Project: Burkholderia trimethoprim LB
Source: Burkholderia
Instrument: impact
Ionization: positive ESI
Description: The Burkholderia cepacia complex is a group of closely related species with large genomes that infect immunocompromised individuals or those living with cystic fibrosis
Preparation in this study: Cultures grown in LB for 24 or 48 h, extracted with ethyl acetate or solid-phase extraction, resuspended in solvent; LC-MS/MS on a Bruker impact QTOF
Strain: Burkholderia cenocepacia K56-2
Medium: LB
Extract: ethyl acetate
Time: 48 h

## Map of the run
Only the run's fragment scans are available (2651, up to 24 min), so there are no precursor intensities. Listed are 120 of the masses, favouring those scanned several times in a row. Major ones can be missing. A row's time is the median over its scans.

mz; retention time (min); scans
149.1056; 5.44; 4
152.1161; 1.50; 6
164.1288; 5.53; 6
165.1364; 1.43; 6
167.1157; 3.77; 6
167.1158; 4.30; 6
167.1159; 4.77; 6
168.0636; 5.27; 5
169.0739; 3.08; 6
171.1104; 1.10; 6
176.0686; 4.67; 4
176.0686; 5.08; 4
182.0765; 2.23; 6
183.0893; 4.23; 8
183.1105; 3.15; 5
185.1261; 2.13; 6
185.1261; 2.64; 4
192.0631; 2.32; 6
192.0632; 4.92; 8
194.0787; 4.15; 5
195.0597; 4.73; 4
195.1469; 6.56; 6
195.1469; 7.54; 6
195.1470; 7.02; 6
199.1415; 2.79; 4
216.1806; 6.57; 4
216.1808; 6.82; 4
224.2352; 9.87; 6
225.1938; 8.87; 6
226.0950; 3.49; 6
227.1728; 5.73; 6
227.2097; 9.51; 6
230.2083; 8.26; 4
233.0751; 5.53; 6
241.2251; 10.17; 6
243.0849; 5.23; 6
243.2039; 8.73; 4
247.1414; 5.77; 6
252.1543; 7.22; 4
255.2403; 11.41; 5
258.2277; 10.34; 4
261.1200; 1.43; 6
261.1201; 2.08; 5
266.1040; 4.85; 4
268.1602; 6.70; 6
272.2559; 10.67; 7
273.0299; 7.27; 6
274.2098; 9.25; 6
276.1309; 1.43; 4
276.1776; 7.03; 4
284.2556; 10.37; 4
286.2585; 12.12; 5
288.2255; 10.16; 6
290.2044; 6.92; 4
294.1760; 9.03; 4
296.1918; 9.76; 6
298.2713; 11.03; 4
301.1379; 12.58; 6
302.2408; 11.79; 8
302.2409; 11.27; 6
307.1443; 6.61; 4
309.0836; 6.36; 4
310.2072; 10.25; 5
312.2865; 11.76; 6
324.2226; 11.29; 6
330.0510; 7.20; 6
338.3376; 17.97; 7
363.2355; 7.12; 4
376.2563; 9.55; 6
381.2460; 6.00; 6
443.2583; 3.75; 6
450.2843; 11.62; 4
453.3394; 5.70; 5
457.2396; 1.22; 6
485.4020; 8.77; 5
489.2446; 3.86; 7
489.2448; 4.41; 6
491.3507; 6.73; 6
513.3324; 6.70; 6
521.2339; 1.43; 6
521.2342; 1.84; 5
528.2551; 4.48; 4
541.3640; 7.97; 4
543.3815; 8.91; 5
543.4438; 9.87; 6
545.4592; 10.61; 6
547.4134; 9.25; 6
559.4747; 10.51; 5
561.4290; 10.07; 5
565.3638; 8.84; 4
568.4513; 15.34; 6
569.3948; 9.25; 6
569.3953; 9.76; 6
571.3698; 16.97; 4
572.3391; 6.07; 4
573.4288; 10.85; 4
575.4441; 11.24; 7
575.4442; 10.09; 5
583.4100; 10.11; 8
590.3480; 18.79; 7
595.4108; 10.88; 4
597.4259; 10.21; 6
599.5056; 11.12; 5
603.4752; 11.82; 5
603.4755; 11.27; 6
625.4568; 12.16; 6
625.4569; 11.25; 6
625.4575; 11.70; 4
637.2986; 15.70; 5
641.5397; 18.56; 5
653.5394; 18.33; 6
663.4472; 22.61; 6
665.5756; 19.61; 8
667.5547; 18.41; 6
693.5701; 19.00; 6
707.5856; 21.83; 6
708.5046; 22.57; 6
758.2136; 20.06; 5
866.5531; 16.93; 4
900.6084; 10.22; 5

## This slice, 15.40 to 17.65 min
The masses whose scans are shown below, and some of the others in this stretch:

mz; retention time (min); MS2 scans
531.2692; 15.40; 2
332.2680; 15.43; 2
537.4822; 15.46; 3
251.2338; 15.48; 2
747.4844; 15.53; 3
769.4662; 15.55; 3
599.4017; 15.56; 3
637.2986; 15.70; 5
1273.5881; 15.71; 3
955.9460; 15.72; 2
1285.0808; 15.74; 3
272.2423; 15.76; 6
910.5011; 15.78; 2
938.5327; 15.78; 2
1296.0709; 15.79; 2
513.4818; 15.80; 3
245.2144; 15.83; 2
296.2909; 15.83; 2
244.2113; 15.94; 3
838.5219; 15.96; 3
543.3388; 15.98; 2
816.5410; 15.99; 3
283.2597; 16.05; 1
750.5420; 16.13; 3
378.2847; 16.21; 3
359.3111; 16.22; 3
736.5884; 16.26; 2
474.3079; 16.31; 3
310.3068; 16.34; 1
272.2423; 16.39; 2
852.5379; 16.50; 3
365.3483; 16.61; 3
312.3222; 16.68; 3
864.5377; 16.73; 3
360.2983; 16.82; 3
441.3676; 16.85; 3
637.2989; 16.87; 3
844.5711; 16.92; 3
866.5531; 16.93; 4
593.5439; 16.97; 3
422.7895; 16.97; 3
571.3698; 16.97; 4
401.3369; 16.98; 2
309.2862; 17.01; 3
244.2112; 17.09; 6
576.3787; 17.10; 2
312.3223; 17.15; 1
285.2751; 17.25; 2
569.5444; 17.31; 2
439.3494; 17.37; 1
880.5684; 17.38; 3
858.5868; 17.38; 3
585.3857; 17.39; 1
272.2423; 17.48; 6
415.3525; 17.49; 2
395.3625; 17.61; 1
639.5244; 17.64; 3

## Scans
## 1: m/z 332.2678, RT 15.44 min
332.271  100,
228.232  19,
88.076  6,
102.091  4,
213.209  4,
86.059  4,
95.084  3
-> Likely formula C19H38ClNO ([M+H]+, ion C19H39ClNO+). This scan alone may not settle the call. Estimated probability 0.73.
Peaks: 332.271: precursor; 228.232: C14H30NO+; 102.091: C5H12NO+; 95.084: C7H11+; 88.076: C4H10NO+; 86.059: C4H8NO+

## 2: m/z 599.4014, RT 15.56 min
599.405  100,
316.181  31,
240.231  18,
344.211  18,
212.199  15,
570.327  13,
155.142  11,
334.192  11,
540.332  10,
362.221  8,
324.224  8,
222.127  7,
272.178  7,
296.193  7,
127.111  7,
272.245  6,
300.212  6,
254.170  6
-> Neutral losses: C3H9N to 540.332.

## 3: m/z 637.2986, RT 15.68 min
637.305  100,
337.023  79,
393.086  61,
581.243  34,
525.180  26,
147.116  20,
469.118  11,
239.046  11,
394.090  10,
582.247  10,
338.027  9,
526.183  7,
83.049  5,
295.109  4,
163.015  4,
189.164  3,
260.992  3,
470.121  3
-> Tentative composition C33H51O8P2+. Estimated probability 0.58.
Peaks: 637.305: precursor; 581.243: C29H43O8P2+ (loss of C4H8); 525.180: C25H35O8P2+; 469.118: C21H27O8P2+; 393.086: C15H23O8P2+; 163.015: C5H8O4P+; 147.116: C11H15+; 83.049: C5H7O+

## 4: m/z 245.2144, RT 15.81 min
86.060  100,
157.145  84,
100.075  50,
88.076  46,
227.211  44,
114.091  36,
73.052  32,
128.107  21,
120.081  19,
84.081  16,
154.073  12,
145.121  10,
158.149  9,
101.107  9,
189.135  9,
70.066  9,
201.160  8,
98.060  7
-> Unknown.

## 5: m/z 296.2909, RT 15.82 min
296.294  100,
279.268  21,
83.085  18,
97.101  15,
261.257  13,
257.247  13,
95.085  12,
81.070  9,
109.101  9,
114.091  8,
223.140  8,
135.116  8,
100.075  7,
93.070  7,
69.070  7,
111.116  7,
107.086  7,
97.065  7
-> Tentatively the lipid FA 19:1 amide (C19H37NO, [M+H]+). Estimated probability 0.60.
Peaks: 296.294: precursor; 279.268: C19H35O+ (loss of NH3); 261.257: C19H33+ (loss of H2O + NH3); 135.116: C10H15+; 114.091: C6H12NO+; 111.116: C8H15+; 109.101: C8H13+; 107.086: C8H11+; 100.075: C5H10NO+; 97.101: C7H13+; 97.065: C6H9O+; 95.085: C7H11+; 93.070: C7H9+; 83.085: C6H11+; 81.070: C6H9+; 69.070: C5H9+

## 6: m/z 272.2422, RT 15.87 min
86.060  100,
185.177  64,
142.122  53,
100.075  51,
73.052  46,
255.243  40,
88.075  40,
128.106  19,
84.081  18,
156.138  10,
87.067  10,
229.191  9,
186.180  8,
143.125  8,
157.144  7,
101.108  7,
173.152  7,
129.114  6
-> Small ions: 84.081 C5H10N+. Commonly read as 84.081 (lysine or pipecolate immonium), though other structures fit.

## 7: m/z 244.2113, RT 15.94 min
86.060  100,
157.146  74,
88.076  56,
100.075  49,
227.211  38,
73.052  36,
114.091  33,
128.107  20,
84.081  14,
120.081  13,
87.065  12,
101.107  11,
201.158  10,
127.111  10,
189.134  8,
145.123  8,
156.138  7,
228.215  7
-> Small ions: 101.107 C5H13N2+, 84.081 C5H10N+.

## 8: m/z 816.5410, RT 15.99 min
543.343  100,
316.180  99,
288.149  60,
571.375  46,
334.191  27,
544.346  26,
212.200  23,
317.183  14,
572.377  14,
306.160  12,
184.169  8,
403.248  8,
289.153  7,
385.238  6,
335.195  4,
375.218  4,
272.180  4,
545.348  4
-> Tentative composition C41H80NNaO11P+. Another ion of the same compound would help confirm this. Estimated probability 0.50.
Peaks: 212.200: C13H26NO+; 184.169: C11H22NO+

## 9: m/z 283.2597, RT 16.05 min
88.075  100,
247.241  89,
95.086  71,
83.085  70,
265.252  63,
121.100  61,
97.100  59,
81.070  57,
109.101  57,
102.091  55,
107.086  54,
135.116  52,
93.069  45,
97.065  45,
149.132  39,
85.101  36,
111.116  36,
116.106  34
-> Small ions: 83.085 C6H11+, 81.070 C6H9+.

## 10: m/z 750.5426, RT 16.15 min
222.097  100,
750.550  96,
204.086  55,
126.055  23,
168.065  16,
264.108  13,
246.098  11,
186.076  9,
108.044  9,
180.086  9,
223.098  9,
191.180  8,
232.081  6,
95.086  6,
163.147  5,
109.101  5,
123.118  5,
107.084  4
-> Small ions: 109.101 C8H13+, 95.086 C7H11+. Ranked ion formulas (unconfirmed): C43H77NO7P+, score 0.33.

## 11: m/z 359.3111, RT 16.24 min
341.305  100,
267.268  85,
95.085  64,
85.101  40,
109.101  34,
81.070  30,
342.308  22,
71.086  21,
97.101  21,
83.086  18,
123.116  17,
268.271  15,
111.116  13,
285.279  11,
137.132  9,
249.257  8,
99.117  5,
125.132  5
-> Likely the lipid MG 18:0 (C21H42O4, [M+H]+). Estimated probability 0.72.
Peaks: 341.305: C21H41O3+ (loss of H2O); 285.279: C18H37O2+ (loss of C3H6O2); 267.268: C18H35O+ (loss of C3H8O3); 249.257: C18H33+; 137.132: C10H17+; 125.132: C9H17+; 123.116: C9H15+; 111.116: C8H15+; 109.101: C8H13+; 99.117: C7H15+; 97.101: C7H13+; 95.085: C7H11+; 85.101: C6H13+; 83.086: C6H11+; 81.070: C6H9+; 71.086: C5H11+

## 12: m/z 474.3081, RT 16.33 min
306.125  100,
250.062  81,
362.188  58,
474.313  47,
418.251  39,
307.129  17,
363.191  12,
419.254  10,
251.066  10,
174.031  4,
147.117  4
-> Tentative composition C28H45NO3P+. Estimated probability 0.72. Class: Benzene and substituted derivatives.
Peaks: 474.313: precursor; 418.251: C24H37NO3P+ (loss of C4H8); 362.188: C20H29NO3P+; 306.125: C16H21NO3P+; 250.062: C12H13NO3P+; 174.031: C6H9NO3P+
Possible structures for C28H44NO3P [M+H]+ (probability): CC(C)(C)c1ccc(OP(N)(=O)Oc2ccc(C(C)(C)C)cc2C(C)(C)C)c(C(C)(C)C)c1 (in silico): 18%; other: 82%

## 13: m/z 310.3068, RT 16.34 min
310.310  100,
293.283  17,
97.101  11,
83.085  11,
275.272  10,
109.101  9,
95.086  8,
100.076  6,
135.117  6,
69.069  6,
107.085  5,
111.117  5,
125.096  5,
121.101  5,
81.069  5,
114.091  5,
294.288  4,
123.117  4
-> Likely formula C20H39NO ([M+H]+, ion C20H40NO+). Estimated probability 0.83.
Peaks: 310.310: precursor; 293.283: C20H37O+ (loss of NH3); 275.272: C20H35+ (loss of H2O + NH3); 135.117: C10H15+; 125.096: C8H13O+; 123.117: C9H15+; 121.101: C9H13+; 114.091: C6H12NO+; 111.117: C8H15+; 109.101: C8H13+; 107.085: C8H11+; 100.076: C5H10NO+; 97.101: C7H13+; 95.086: C7H11+; 83.085: C6H11+; 81.069: C6H9+; 69.069: C5H9+

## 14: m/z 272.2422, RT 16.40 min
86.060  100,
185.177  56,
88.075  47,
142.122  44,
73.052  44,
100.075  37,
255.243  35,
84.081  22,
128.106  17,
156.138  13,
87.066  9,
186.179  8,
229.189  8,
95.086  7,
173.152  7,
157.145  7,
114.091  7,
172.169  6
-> Small ions: 84.081 C5H10N+. Commonly read as 84.081 (lysine or pipecolate immonium), though other structures fit.

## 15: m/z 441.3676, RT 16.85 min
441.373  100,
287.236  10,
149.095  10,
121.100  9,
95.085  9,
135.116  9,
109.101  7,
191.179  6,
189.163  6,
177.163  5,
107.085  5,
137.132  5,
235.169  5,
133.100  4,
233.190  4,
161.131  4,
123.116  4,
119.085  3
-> Likely formula C30H48O2 ([M+H]+, ion C30H49O2+). Estimated probability 0.96. Class: Prenol lipids.
Peaks: 441.373: precursor; 287.236: C20H31O+; 235.169: C15H23O2+; 233.190: C16H25O+; 191.179: C14H23+; 189.163: C14H21+; 177.163: C13H21+; 161.131: C12H17+; 149.095: C10H13O+; 137.132: C10H17+; 135.116: C10H15+; 123.116: C9H15+; 121.100: C9H13+; 119.085: C9H11+; 109.101: C8H13+; 107.085: C8H11+; 95.085: C7H11+
Possible structures for C30H48O2 [M+H]+ (probability): 11-oxo-beta-amyrin, CC1(C)CCC2(C)CCC3(C)C(=CC(=O)C4C5(C)CCC(O)C(C)(C)C5CCC43C)C2C1: 28%; 11-oxo-alpha-amyrin, CC1CCC2(C)CCC3(C)C(=CC(=O)C4C5(C)CCC(O)C(C)(C)C5CCC43C)C2C1C: 17%; other: 55%

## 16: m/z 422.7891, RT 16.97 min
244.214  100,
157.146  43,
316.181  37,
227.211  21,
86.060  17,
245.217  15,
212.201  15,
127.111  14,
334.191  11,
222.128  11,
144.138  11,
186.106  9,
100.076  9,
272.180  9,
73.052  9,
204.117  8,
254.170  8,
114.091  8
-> Small ions: 86.060 C4H8NO+.

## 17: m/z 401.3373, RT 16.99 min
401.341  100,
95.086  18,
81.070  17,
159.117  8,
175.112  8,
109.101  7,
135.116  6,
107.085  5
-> Tentatively 7-Oxocholesterol, CC(C)CCCC(C)C1CCC2C3C(=O)C=C4CC(O)CCC4(C)C3CCC12C (C27H44O2, [M+H]+). Estimated probability 0.61. Class: Steroids and steroid derivatives.
Peaks: 401.341: precursor; 175.112: C12H15O+; 159.117: C12H15+; 135.116: C10H15+; 109.101: C8H13+; 107.085: C8H11+; 95.086: C7H11+; 81.070: C6H9+
Possible structures for C27H44O2 [M+H]+ (probability): 7-Oxocholesterol, CC(C)CCCC(C)C1CCC2C3C(=O)C=C4CC(O)CCC4(C)C3CCC12C: 61%; other: 39%

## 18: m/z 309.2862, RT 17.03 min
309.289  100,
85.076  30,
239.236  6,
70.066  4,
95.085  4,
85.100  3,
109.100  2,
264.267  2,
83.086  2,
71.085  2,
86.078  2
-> Tentative composition C19H37N2O+. Estimated probability 0.65.
Peaks: 309.289: precursor; 264.267: C18H34N+ (loss of CH3NO); 239.236: C16H31O+ (loss of C3H6N2); 109.100: C8H13+; 95.085: C7H11+; 85.100: C6H13+; 85.076: C4H9N2+; 83.086: C6H11+; 71.085: C5H11+; 70.066: C4H8N+

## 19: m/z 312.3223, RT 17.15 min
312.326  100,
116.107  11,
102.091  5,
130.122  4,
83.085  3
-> Likely formula C20H41NO ([M+H]+, ion C20H42NO+). Estimated probability 0.71.
Peaks: 312.326: precursor; 130.122: C7H16NO+; 116.107: C6H14NO+; 102.091: C5H12NO+; 83.085: C6H11+

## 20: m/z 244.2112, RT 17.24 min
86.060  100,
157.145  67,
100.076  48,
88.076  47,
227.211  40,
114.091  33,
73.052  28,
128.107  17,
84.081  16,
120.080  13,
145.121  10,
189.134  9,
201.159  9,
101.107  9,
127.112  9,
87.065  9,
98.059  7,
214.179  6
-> Small ions: 101.107 C5H13N2+, 84.081 C5H10N+. Commonly read as 84.081 (lysine or pipecolate immonium), though other structures fit.

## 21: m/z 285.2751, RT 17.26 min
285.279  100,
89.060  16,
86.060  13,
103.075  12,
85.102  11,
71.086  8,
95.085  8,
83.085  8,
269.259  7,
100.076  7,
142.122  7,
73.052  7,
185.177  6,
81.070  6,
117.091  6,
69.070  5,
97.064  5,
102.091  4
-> Small ions: 85.102 C6H13+, 83.085 C6H11+, 81.070 C6H9+, 71.086 C5H11+, 69.070 C5H9+.

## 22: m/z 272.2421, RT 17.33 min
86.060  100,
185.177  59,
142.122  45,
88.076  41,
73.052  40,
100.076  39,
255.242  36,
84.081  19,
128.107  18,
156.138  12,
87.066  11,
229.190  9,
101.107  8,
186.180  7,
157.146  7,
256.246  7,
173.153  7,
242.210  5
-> Small ions: 101.107 C5H13N2+, 84.081 C5H10N+. Commonly read as 84.081 (lysine or pipecolate immonium), though other structures fit.

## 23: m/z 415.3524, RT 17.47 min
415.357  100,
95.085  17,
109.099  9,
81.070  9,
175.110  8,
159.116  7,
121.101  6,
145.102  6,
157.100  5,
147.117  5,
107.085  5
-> Likely formula C28H46O2 ([M+H]+, ion C28H47O2+). Estimated probability 0.90.
Peaks: 415.357: precursor; 175.110: C12H15O+; 159.116: C12H15+; 157.100: C12H13+; 147.117: C11H15+; 145.102: C11H13+; 121.101: C9H13+; 107.085: C8H11+; 95.085: C7H11+; 81.070: C6H9+
Possible structures for C28H46O2 [M+H]+ (probability): CC(C)C(C)CCC(C)C1CCC2C3C(C=O)=C4CC(O)CCC4(C)C3CCC12C: 15%; 7-Ketocampesterol, CC(C)C(C)CCC(C)C1CCC2C3C(=O)C=C4CC(O)CCC4(C)C3CCC12C: 6%; CCC(CCCC1CCC2C3C(=O)C=C4CC(O)CCC4(C)C3CCC12C)C(C)C: 5%; CC(C)CCCC(C)C1CCC2C3C(=O)C=C4C(C)(C)OCCC4(C)C3CCC12C: 4%; other: 70%

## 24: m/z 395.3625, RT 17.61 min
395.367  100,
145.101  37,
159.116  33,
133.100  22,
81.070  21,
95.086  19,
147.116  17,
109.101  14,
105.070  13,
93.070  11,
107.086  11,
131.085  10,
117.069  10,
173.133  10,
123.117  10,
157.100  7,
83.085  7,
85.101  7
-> Likely formula C29H50O2 ([M+H-2H2O]+, ion C29H47+). Estimated probability 0.84. Class: Steroids and steroid derivatives.
Peaks: 395.367: precursor; 173.133: C13H17+; 159.116: C12H15+; 157.100: C12H13+; 147.116: C11H15+; 145.101: C11H13+; 133.100: C10H13+; 131.085: C10H11+; 123.117: C9H15+; 117.069: C9H9+; 109.101: C8H13+; 107.086: C8H11+; 105.070: C8H9+; 95.086: C7H11+; 93.070: C7H9+; 85.101: C6H13+; 83.085: C6H11+; 81.070: C6H9+

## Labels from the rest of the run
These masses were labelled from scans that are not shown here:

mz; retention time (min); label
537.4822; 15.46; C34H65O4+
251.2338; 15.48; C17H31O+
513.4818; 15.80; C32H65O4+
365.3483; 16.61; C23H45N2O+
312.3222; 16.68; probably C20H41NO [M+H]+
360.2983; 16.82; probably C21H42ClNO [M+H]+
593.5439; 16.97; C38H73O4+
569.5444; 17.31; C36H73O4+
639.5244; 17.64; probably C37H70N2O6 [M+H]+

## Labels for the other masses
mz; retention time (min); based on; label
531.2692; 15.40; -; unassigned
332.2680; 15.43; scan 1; probably C19H38ClNO [M+H]+
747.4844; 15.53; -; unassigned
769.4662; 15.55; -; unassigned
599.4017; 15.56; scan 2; unassigned
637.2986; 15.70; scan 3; tentatively C33H51O8P2+
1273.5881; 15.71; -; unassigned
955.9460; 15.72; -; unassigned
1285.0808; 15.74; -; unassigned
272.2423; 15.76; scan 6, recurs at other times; unassigned (perhaps background, or a peak's tail)
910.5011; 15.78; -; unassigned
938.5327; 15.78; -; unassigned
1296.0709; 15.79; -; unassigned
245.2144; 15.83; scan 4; unassigned
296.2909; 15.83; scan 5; tentatively FA 19:1 amide, C19H37NO [M+H]+, usually a lab contaminant
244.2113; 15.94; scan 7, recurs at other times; unassigned (perhaps background, or a peak's tail)
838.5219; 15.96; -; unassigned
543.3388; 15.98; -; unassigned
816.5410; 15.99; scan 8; tentatively C41H80NNaO11P+
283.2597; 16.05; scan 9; unassigned
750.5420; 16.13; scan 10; unassigned
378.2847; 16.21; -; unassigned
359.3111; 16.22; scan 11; likely MG 18:0, C21H42O4 [M+H]+
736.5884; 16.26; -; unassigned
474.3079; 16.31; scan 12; tentatively C28H45NO3P+
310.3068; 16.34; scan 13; probably C20H39NO [M+H]+
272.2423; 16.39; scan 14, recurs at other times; unassigned (perhaps background, or a peak's tail)
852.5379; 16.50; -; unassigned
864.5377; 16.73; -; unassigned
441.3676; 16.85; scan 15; probably C30H48O2 [M+H]+
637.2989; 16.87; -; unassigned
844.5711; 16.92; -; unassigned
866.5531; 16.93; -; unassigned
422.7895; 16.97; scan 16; unassigned
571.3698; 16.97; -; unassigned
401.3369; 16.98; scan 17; tentatively 7-Oxocholesterol, C27H44O2 [M+H]+
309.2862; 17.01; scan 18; tentatively C19H37N2O+
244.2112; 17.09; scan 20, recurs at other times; unassigned (perhaps background, or a peak's tail)
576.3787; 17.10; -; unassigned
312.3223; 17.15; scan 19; probably C20H41NO [M+H]+
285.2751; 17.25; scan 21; unassigned
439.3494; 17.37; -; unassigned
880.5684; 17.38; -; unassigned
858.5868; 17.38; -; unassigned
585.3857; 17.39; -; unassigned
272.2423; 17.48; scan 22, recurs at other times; unassigned (perhaps background, or a peak's tail)
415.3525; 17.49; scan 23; probably C28H46O2 [M+H]+
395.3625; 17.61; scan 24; probably C29H50O2 [M+H-2H2O]+